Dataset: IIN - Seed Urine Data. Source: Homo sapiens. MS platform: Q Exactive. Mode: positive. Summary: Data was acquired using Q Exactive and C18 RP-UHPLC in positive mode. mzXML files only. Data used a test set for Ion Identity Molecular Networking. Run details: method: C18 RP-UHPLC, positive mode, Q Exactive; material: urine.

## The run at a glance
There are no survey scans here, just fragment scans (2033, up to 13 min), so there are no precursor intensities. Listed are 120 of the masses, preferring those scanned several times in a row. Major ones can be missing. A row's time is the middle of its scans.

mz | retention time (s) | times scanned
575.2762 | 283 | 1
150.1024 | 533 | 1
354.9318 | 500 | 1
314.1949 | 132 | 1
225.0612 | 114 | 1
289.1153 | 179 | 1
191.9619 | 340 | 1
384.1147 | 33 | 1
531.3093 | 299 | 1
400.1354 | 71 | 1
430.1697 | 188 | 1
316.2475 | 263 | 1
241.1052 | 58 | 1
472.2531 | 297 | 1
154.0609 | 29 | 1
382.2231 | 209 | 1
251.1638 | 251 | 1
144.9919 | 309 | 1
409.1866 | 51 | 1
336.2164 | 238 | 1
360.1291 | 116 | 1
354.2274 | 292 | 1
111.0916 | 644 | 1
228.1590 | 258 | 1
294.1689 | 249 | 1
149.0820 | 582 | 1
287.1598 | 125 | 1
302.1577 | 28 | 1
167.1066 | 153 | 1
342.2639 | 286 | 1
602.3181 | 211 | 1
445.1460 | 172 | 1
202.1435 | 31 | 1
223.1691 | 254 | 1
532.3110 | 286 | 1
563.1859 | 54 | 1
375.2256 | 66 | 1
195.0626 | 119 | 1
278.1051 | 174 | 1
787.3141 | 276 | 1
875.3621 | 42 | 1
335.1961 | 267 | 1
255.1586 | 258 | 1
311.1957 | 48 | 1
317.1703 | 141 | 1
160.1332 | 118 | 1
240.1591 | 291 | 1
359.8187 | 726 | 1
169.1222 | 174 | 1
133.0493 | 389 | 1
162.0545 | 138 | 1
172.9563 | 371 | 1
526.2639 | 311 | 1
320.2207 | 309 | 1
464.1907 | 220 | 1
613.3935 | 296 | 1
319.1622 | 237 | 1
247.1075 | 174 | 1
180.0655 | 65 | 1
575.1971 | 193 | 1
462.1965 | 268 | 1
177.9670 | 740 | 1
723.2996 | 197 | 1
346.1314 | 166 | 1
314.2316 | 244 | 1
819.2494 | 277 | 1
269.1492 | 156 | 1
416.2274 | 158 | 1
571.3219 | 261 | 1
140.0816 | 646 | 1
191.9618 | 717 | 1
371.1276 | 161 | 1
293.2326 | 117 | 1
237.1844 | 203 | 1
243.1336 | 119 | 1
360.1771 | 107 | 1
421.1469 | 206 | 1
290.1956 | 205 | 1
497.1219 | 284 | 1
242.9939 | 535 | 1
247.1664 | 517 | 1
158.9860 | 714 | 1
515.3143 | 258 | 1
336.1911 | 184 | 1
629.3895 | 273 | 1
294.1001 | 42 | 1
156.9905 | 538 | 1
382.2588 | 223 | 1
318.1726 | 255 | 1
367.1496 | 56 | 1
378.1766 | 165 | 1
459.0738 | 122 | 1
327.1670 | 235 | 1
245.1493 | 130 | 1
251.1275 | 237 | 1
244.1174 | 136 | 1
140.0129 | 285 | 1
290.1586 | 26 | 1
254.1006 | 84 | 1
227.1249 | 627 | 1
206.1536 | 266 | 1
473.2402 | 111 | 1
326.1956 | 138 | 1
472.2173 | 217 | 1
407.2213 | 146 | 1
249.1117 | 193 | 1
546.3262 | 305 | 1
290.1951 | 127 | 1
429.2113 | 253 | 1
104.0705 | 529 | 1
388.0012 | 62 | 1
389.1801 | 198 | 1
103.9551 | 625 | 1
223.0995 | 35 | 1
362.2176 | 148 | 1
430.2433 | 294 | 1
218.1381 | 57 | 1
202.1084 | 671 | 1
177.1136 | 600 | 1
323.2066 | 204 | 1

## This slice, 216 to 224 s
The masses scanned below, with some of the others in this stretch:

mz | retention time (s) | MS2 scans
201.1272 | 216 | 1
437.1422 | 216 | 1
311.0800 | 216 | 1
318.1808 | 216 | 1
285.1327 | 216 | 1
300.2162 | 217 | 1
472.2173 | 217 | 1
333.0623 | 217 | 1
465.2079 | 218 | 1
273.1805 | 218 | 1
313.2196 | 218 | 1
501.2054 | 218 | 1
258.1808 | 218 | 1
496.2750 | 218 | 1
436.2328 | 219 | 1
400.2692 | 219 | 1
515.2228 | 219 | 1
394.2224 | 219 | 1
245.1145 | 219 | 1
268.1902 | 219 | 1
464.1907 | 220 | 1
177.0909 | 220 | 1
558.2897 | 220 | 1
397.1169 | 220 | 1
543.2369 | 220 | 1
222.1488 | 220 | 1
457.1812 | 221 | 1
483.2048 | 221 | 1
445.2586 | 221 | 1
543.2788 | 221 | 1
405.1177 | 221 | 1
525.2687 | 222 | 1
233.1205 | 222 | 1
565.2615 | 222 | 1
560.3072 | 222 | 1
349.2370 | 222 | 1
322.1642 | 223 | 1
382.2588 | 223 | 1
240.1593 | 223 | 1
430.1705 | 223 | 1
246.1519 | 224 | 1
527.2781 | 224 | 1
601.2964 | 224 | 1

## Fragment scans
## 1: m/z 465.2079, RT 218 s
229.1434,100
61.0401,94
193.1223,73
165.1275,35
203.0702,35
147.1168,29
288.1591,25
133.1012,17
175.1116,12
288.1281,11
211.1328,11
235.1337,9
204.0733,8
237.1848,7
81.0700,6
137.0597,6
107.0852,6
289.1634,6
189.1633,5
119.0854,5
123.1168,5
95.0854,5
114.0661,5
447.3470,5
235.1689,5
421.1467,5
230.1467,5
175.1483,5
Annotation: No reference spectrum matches. Formula candidates: C19H33N2O11+, score 0.61. If right, neutral C19H32N2O11, [M+H]+. Assuming C19H33N2O11+: assigned ions: 421.1467 C16H25N2O11+, 288.1591 C17H22NO3+, 288.1281 C9H22NO9+, 237.1848 C15H25O2+, 235.1689 C15H23O2+, 235.1337 C14H19O3+, 229.1434 C12H21O4+, 211.1328 C12H19O3+, 203.0702 C12H11O3+, 193.1223 C12H17O2+, 189.1633 C14H21+, 175.1483 C13H19+, 175.1116 C12H15O+, 165.1275 C11H17O+, 147.1168 C11H15+, 137.0597 C8H9O2+, 133.1012 C10H13+, 123.1168 C9H15+, 119.0854 C9H11+, 107.0852 C8H11+, 95.0854 C7H11+, 81.0700 C6H9+.

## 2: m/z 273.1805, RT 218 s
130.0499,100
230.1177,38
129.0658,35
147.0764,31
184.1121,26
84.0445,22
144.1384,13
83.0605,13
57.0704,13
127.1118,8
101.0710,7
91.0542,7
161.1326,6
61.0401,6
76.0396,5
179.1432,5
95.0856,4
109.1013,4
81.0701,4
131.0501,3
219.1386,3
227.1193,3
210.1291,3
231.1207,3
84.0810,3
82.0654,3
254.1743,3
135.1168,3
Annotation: Tentatively N-octanoylglutamine, CCCCCCCC(=O)NC(CCC(N)=O)C(=O)O (C13H24N2O4, [M+H]+). Likely class: Carboxylic acids and derivatives.
Structure candidates for C13H24N2O4 [M+H]+, most likely first: N-octanoylglutamine, CCCCCCCC(=O)NC(CCC(N)=O)C(=O)O: 61%; something else: 39%
Peaks: 57.0704 C4H9+; 76.0396 C2H6NO2+; 83.0605 C4H7N2+; 84.0445 C4H6NO+; 91.0542 C7H7+; 101.0710 C4H9N2O+; 127.1118 C8H15O+; 129.0658 C5H9N2O2+; 130.0499 C5H8NO3+; 144.1384 C8H18NO+; 147.0764 C5H11N2O3+; 161.1326 C12H17+; 179.1432 C12H19O+; 184.1121 C13H14N+

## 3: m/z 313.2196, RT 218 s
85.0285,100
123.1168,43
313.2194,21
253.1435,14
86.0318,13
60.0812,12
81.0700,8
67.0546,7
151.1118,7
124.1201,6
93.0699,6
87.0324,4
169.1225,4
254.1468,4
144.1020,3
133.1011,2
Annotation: A weak lead: CAR 10:2, C17H29NO4, [M+H]+. The selected precursor is its M+1 isotope peak.

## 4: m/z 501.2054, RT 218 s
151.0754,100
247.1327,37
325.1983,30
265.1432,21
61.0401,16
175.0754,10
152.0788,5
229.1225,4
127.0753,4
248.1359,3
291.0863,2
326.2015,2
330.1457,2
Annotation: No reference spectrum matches. Formula candidates: C26H33N2O6S+, score 0.11.

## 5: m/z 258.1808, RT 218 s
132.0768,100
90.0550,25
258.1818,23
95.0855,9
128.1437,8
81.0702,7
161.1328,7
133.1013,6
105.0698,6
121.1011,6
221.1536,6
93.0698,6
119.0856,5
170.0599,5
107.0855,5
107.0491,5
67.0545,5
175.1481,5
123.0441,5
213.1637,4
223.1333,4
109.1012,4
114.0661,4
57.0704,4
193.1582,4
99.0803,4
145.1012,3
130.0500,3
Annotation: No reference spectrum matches. Formula candidates: C12H24N3O3+, score 0.35. Low-mass fragments fit 128.1437 C8H18N+, 121.1011 C9H13+, 107.0855 C8H11+, 105.0698 C8H9+, 95.0855 C7H11+, 93.0698 C7H9+, 90.0550 C3H8NO2+, 81.0702 C6H9+.

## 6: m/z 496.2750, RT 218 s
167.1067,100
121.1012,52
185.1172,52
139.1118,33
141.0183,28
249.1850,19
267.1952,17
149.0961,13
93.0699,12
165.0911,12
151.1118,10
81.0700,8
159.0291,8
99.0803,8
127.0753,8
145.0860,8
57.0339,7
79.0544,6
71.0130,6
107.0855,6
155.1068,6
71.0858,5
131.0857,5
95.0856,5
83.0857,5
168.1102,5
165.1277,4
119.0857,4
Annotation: Likely formula C22H38O11 ([M+NH4]+, ion C22H42NO11+).
Peaks: 57.0339 C3H5O+; 71.0130 C3H3O2+; 71.0858 C5H11+; 79.0544 C6H7+; 81.0700 C6H9+; 83.0857 C6H11+; 93.0699 C7H9+; 95.0856 C7H11+; 99.0803 C6H11O+; 107.0855 C8H11+; 119.0857 C9H11+; 121.1012 C9H13+; 127.0753 C7H11O2+; 131.0857 C10H11+; 139.1118 C9H15O+; 141.0183 C6H5O4+; 145.0860 C7H13O3+; 149.0961 C10H13O+; 151.1118 C10H15O+; 155.1068 C9H15O2+; 159.0291 C6H7O5+; 165.0911 C10H13O2+; 165.1277 C11H17O+; 167.1067 C10H15O2+; 185.1172 C10H17O3+; 249.1850 C16H25O2+; 267.1952 C16H27O3+

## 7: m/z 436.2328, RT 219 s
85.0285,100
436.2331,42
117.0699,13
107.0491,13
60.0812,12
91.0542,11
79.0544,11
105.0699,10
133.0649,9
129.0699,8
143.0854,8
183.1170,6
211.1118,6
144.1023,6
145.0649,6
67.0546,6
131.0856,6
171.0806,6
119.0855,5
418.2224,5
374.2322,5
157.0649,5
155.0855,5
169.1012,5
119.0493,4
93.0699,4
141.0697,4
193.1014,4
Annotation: Best ion formula, uncertain: C23H34NO7+.
Peaks: 60.0812 C3H10N+; 67.0546 C5H7+; 79.0544 C6H7+; 85.0285 C4H5O2+; 91.0542 C7H7+; 93.0699 C7H9+; 105.0699 C8H9+; 107.0491 C7H7O+; 117.0699 C9H9+; 119.0493 C8H7O+; 119.0855 C9H11+; 129.0699 C10H9+; 131.0856 C10H11+; 133.0649 C9H9O+; 143.0854 C11H11+; 144.1023 C7H14NO2+; 145.0649 C10H9O+; 155.0855 C12H11+; 157.0649 C11H9O+; 169.1012 C13H13+; 171.0806 C12H11O+; 183.1170 C14H15+; 211.1118 C15H15O+; 374.2322 C22H32NO4+; 418.2224 C23H32NO6+; 436.2331 precursor

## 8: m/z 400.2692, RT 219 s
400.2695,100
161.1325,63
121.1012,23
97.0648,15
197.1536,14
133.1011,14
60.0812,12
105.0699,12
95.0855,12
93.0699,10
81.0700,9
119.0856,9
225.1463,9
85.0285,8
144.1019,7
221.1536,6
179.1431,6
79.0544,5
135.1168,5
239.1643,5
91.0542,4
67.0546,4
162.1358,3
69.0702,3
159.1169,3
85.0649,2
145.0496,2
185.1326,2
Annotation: A weak lead: CAR 14:2;O2, C21H37NO6, [M+H]+.
Peaks: 60.0812 C3H10N+; 67.0546 C5H7+; 69.0702 C5H9+; 79.0544 C6H7+; 81.0700 C6H9+; 85.0285 C4H5O2+; 91.0542 C7H7+; 93.0699 C7H9+; 95.0855 C7H11+; 97.0648 C6H9O+; 105.0699 C8H9+; 119.0856 C9H11+; 121.1012 C9H13+; 133.1011 C10H13+; 135.1168 C10H15+; 144.1019 C7H14NO2+; 159.1169 C12H15+; 161.1325 C12H17+; 179.1431 C12H19O+; 197.1536 C12H21O2+; 221.1536 C14H21O2+; 239.1643 C14H23O3+; 400.2695 precursor

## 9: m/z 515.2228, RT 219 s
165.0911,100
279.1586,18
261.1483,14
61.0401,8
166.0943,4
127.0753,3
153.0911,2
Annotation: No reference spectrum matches. Formula candidates: C23H35N2O11+, score 0.48.

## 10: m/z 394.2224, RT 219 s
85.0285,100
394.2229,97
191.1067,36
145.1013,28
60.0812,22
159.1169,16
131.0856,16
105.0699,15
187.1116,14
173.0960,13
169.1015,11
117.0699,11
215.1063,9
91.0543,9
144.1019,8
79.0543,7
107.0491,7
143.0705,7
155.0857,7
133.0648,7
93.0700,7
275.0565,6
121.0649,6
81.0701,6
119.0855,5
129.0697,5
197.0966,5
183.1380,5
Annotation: Likely formula C21H31NO6 ([M+H]+, ion C21H32NO6+).
Peaks: 60.0812 C3H10N+; 79.0543 C6H7+; 81.0701 C6H9+; 85.0285 C4H5O2+; 91.0543 C7H7+; 93.0700 C7H9+; 105.0699 C8H9+; 107.0491 C7H7O+; 117.0699 C9H9+; 119.0855 C9H11+; 121.0649 C8H9O+; 129.0697 C10H9+; 131.0856 C10H11+; 133.0648 C9H9O+; 143.0705 C7H11O3+; 144.1019 C7H14NO2+; 145.1013 C11H13+; 155.0857 C12H11+; 159.1169 C12H15+; 169.1015 C13H13+; 173.0960 C12H13O+; 183.1380 C11H19O2+; 187.1116 C13H15O+; 191.1067 C12H15O2+; 197.0966 C14H13O+; 215.1063 C14H15O2+; 394.2229 precursor

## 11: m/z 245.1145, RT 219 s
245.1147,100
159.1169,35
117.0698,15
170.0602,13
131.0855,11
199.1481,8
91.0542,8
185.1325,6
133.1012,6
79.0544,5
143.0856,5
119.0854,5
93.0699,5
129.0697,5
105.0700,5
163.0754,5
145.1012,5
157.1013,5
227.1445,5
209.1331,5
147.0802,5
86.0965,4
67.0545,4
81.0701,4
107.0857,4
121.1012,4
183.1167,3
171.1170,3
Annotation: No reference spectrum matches. No confident formula. Low-mass fragments fit 159.1169 C12H15+, 145.1012 C11H13+, 133.1012 C10H13+, 131.0855 C10H11+, 121.1012 C9H13+, 119.0854 C9H11+, 117.0698 C9H9+, 107.0857 C8H11+, 105.0700 C8H9+, 93.0699 C7H9+, 91.0542 C7H7+, 86.0965 C5H12N+, 81.0701 C6H9+, 79.0544 C6H7+, 67.0545 C5H7+.

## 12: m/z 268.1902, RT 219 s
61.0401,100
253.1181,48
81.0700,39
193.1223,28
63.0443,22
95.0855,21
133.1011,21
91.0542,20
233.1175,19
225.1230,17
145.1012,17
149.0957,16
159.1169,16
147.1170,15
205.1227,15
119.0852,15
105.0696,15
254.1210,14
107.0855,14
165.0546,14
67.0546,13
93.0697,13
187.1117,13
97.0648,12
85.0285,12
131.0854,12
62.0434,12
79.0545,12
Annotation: Likely formula C15H22O3 ([M+NH4]+, ion C15H26NO3+).
Peaks: 67.0546 C5H7+; 79.0545 C6H7+; 81.0700 C6H9+; 85.0285 C4H5O2+; 91.0542 C7H7+; 93.0697 C7H9+; 95.0855 C7H11+; 97.0648 C6H9O+; 105.0696 C8H9+; 107.0855 C8H11+; 119.0852 C9H11+; 131.0854 C10H11+; 133.1011 C10H13+; 145.1012 C11H13+; 147.1170 C11H15+; 149.0957 C10H13O+; 159.1169 C12H15+; 187.1117 C13H15O+; 193.1223 C12H17O2+; 205.1227 C13H17O2+

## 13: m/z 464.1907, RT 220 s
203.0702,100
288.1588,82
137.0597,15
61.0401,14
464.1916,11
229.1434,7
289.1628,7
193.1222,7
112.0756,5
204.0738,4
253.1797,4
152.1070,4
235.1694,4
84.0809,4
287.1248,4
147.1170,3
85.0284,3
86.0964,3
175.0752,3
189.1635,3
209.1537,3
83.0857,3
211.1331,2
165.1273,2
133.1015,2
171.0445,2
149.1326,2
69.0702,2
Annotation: Likely formula C23H29NO9 ([M+H]+, ion C23H30NO9+).
Structure candidates for C23H29NO9 [M+H]+, most likely first: COc1cc(C=CC=CC(=O)N2CCCCC2)ccc1OC1OC(C(=O)O)C(O)C(O)C1O (in silico): 22%; something else: 78%
Peaks: 112.0756 C6H10NO+; 137.0597 C8H9O2+; 152.1070 C9H14NO+; 193.1222 C12H17O2+; 203.0702 C12H11O3+; 229.1434 C12H21O4+; 235.1694 C15H23O2+; 253.1797 C15H25O3+; 288.1588 C17H22NO3+; 464.1916 precursor

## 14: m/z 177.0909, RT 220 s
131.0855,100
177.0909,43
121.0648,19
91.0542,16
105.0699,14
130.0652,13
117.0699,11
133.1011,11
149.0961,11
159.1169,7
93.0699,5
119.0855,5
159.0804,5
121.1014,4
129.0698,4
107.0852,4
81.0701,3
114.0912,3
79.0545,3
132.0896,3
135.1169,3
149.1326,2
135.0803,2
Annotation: The ion is C11H13O2+.
Peaks: 91.0542 C7H7+; 93.0699 C7H9+; 105.0699 C8H9+; 117.0699 C9H9+; 119.0855 C9H11+; 121.0648 C8H9O+; 131.0855 C10H11+; 133.1011 C10H13+; 149.0961 C10H13O+; 159.0804 C11H11O+; 177.0909 precursor

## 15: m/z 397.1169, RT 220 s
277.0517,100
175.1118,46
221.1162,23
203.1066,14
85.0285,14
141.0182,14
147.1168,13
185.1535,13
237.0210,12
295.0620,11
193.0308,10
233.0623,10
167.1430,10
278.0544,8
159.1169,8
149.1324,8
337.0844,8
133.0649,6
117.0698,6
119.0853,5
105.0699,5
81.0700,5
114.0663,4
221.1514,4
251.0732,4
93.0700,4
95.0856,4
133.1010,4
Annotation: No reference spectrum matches. Formula candidates: C16H21N4O6S+, score 0.53. If right, neutral C16H20N4O6S, [M+H]+. Assuming C16H21N4O6S+: assigned ions: 337.0844 C15H17N2O5S+, 251.0732 C13H15O3S+, 237.0210 C11H9O4S+, 233.0623 C13H13O2S+, 221.1162 C13H17O3+, 203.1066 C13H15O2+, 193.0308 C10H9O2S+, 175.1118 C12H15O+, 159.1169 C12H15+, 149.1324 C11H17+, 147.1168 C11H15+, 141.0182 C6H5O4+, 133.0649 C9H9O+, 119.0853 C9H11+, 117.0698 C9H9+, 114.0663 C4H8N3O+, 105.0699 C8H9+, 93.0700 C7H9+, 85.0285 C4H5O2+, 81.0700 C6H9+.

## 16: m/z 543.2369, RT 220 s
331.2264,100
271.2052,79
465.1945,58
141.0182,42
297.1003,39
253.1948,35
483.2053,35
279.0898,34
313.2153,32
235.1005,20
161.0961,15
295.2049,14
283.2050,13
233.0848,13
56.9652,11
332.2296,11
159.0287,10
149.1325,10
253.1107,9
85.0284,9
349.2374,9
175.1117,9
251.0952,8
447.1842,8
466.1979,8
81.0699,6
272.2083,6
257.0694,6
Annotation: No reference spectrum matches. Formula candidates: C25H39N2O9S+, score 0.27. Low-mass fragments fit 149.1325 C11H17+, 85.0284 C4H5O2+, 81.0699 C6H9+.

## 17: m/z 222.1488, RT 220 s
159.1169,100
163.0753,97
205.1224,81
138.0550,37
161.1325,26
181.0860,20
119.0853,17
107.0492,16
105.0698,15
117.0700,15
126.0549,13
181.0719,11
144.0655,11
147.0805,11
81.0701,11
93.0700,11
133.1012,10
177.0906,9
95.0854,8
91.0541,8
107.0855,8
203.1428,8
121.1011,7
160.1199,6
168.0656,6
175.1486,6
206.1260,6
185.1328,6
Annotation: The ion is C13H20NO2+.
Peaks: 81.0701 C6H9+; 91.0541 C7H7+; 93.0700 C7H9+; 95.0854 C7H11+; 105.0698 C8H9+; 107.0492 C7H7O+; 107.0855 C8H11+; 117.0700 C9H9+; 119.0853 C9H11+; 121.1011 C9H13+; 133.1012 C10H13+; 147.0805 C10H11O+; 159.1169 C12H15+; 161.1325 C12H17+; 163.0753 C10H11O2+; 177.0906 C11H13O2+; 205.1224 C13H17O2+

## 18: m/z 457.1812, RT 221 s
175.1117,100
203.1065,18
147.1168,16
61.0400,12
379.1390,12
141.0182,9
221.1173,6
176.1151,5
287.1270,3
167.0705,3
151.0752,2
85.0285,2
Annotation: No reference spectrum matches. Formula candidates: C20H29N2O10+, score 0.70. If right, neutral C20H28N2O10, [M+H]+. Assuming C20H29N2O10+: assigned ions: 379.1390 C19H23O8+, 221.1173 C13H17O3+, 203.1065 C13H15O2+, 175.1117 C12H15O+, 147.1168 C11H15+, 141.0182 C6H5O4+.

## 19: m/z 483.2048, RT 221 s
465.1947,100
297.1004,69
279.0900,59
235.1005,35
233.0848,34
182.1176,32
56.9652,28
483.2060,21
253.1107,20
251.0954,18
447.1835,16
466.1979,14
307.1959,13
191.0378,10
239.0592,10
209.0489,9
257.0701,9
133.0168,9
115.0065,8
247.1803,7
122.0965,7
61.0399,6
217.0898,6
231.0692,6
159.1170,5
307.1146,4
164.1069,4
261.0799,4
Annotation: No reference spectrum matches. Formula candidates: C25H31N4O4S+, score 0.18. Losses from the precursor: H2O to 465.1947, 2 H2O to 447.1835. Low-mass fragments fit 159.1170 C12H15+, 122.0965 C8H12N+.

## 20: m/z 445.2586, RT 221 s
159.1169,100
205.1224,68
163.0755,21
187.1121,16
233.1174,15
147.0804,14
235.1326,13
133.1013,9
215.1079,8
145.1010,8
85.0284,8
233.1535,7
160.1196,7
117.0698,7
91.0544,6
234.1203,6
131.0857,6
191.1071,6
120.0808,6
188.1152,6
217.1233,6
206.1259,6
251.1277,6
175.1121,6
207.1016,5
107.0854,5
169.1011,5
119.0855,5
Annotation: Best ion formula, uncertain: C26H37O6+. Another ion of the same compound would help confirm this.
Peaks: 85.0284 C4H5O2+; 91.0544 C7H7+; 107.0854 C8H11+; 117.0698 C9H9+; 119.0855 C9H11+; 131.0857 C10H11+; 133.1013 C10H13+; 145.1010 C11H13+; 147.0804 C10H11O+; 159.1169 C12H15+; 163.0755 C10H11O2+; 169.1011 C13H13+; 175.1121 C12H15O+; 187.1121 C13H15O+; 191.1071 C12H15O2+; 205.1224 C13H17O2+; 207.1016 C12H15O3+; 233.1174 C14H17O3+; 233.1535 C15H21O2+; 235.1326 C14H19O3+; 251.1277 C14H19O4+

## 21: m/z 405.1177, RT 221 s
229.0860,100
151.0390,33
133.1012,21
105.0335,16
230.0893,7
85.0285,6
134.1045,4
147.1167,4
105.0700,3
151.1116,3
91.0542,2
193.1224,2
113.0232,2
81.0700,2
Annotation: Likely formula C20H20O9 ([M+H]+, ion C20H21O9+).
Structure candidates for C20H20O9 [M+H]+, most likely first: COc1ccc(C(=O)c2ccccc2)c(OC2OC(C(=O)O)C(O)C(O)C2O)c1 (in silico): 18%; something else: 82%
Peaks: 85.0285 C4H5O2+; 105.0335 C7H5O+; 133.1012 C10H13+; 151.0390 C8H7O3+; 229.0860 C14H13O3+

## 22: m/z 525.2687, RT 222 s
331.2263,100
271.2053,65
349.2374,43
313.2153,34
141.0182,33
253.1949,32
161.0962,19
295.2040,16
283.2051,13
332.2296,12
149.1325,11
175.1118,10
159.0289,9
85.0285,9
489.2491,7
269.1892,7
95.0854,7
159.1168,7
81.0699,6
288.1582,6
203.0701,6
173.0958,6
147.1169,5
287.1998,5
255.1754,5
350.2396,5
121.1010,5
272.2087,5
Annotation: Likely formula C27H40O10 ([M+H]+, ion C27H41O10+).
Structure candidates, most likely first: CC12CC(=O)C3C(CCC4CC(OC5OC(C(=O)O)C(O)C(O)C5O)CCC43C)C1CCC2C(=O)CO as [M+H]+: 17%; Cortolone-3-glucuronide, CC12CC(OC3OC(C(=O)O)C(O)C(O)C3O)CCC1CCC1C2C(=O)CC2(C)C1CCC2(O)C(O)CO as [M+H-H2O]+: 11%; CC12CC(=O)C3C(CCC4CC(O)CCC43C)C1CCC2C(=O)COC1OC(C(=O)O)C(O)C(O)C1O as [M+H]+: 10%; something else: 62%
Peaks: 81.0699 C6H9+; 85.0285 C4H5O2+; 95.0854 C7H11+; 121.1010 C9H13+; 141.0182 C6H5O4+; 147.1169 C11H15+; 149.1325 C11H17+; 159.0289 C6H7O5+; 159.1168 C12H15+; 161.0962 C11H13O+; 173.0958 C12H13O+; 175.1118 C12H15O+; 203.0701 C12H11O3+; 253.1949 C19H25+; 255.1754 C18H23O+; 269.1892 C19H25O+; 271.2053 C19H27O+; 283.2051 C20H27O+; 287.1998 C19H27O2+; 313.2153 C21H29O2+; 331.2263 C21H31O3+; 349.2374 C21H33O4+; 489.2491 C27H37O8+

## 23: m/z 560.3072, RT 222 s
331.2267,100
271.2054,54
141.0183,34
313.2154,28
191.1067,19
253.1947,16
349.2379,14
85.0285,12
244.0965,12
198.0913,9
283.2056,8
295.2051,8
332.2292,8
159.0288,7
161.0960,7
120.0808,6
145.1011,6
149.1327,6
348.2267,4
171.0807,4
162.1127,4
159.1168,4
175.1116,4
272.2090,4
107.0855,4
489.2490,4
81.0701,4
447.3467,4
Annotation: Tentatively Cortolone-3-glucuronide, CC12CC(OC3OC(C(=O)O)C(O)C(O)C3O)CCC1CCC1C2C(=O)CC2(C)C1CCC2(O)C(O)CO or a related isomer (C27H42O11, [M+NH4]+).
Structure candidates for C27H42O11 [M+NH4]+, most likely first: Cortolone-3-glucuronide, CC12CC(OC3OC(C(=O)O)C(O)C(O)C3O)CCC1CCC1C2C(=O)CC2(C)C1CCC2(O)C(O)CO: 44%; CC12CCC(OC3OC(C(=O)O)C(O)C(O)C3O)CC1CCC1C2C(=O)CC2(C)C1CCC2(O)C(O)CO: 18%; something else: 38%
Peaks: 85.0285 C4H5O2+; 141.0183 C6H5O4+; 145.1011 C11H13+; 149.1327 C11H17+; 159.0288 C6H7O5+; 161.0960 C11H13O+; 171.0807 C12H11O+; 191.1067 C12H15O2+; 198.0913 C13H12NO+; 244.0965 C14H14NO3+; 253.1947 C19H25+; 271.2054 C19H27O+; 283.2056 C20H27O+; 295.2051 C21H27O+; 331.2267 C21H31O3+; 349.2379 C21H33O4+

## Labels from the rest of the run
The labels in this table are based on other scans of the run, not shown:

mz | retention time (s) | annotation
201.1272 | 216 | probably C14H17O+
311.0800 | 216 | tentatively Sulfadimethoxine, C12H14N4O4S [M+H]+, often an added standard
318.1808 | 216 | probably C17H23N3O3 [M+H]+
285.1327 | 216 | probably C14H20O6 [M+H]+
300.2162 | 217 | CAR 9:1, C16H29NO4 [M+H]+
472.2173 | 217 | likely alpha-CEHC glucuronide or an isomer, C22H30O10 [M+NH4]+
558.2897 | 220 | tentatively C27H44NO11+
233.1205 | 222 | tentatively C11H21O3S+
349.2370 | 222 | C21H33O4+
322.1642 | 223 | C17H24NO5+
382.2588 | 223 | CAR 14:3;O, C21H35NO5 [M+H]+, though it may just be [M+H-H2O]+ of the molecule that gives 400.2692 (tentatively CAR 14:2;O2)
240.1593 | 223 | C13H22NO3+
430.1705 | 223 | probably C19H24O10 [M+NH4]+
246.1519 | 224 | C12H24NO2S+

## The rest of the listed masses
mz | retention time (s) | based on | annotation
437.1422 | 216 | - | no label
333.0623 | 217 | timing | probably [M+Na]+ of the molecule that gives 311.0800 (tentatively Sulfadimethoxine), often an added standard
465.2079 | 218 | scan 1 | no label
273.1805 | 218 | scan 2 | tentatively N-octanoylglutamine, C13H24N2O4 [M+H]+
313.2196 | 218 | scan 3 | perhaps an isotope peak of C17H30NO4+
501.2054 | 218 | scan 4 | no label
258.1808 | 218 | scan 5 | no label
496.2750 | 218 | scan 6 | probably C22H38O11 [M+NH4]+
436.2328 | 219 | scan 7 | tentatively C23H34NO7+
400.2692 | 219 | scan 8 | tentatively CAR 14:2;O2, C21H37NO6 [M+H]+
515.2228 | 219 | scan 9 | no label
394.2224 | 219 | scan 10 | probably C21H31NO6 [M+H]+
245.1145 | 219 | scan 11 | no label
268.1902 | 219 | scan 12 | probably C15H22O3 [M+NH4]+
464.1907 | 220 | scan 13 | probably C23H29NO9 [M+H]+
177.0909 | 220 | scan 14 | C11H13O2+
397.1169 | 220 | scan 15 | no label
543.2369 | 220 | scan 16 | no label
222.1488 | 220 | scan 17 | C13H20NO2+
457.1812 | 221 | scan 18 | no label
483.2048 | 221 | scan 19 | no label
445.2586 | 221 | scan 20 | tentatively C26H37O6+
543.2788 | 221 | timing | probably [M+H]+ of the molecule that gives 560.3072 (tentatively Cortolone-3-glucuronide or an isomer)
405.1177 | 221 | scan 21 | probably C20H20O9 [M+H]+
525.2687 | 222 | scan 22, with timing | probably [M+H-H2O]+ of the molecule that gives 560.3072 (tentatively Cortolone-3-glucuronide or an isomer)
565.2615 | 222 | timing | probably [M+Na]+ of the molecule that gives 560.3072 (tentatively Cortolone-3-glucuronide or an isomer)
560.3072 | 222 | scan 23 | tentatively Cortolone-3-glucuronide or an isomer, C27H42O11 [M+NH4]+
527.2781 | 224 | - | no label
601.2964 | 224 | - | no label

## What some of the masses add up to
- At 216 s, 2 masses probably come from one molecule, tentatively Sulfadimethoxine (C12H14N4O4S), often an added standard: 311.0800 [M+H]+ and 333.0623 [M+Na]+.
- At 222 s, 4 masses probably come from one molecule, tentatively Cortolone-3-glucuronide or an isomer (C27H42O11): 560.3072 [M+NH4]+, 543.2788 [M+H]+, 565.2615 [M+Na]+ and 525.2687 [M+H-H2O]+.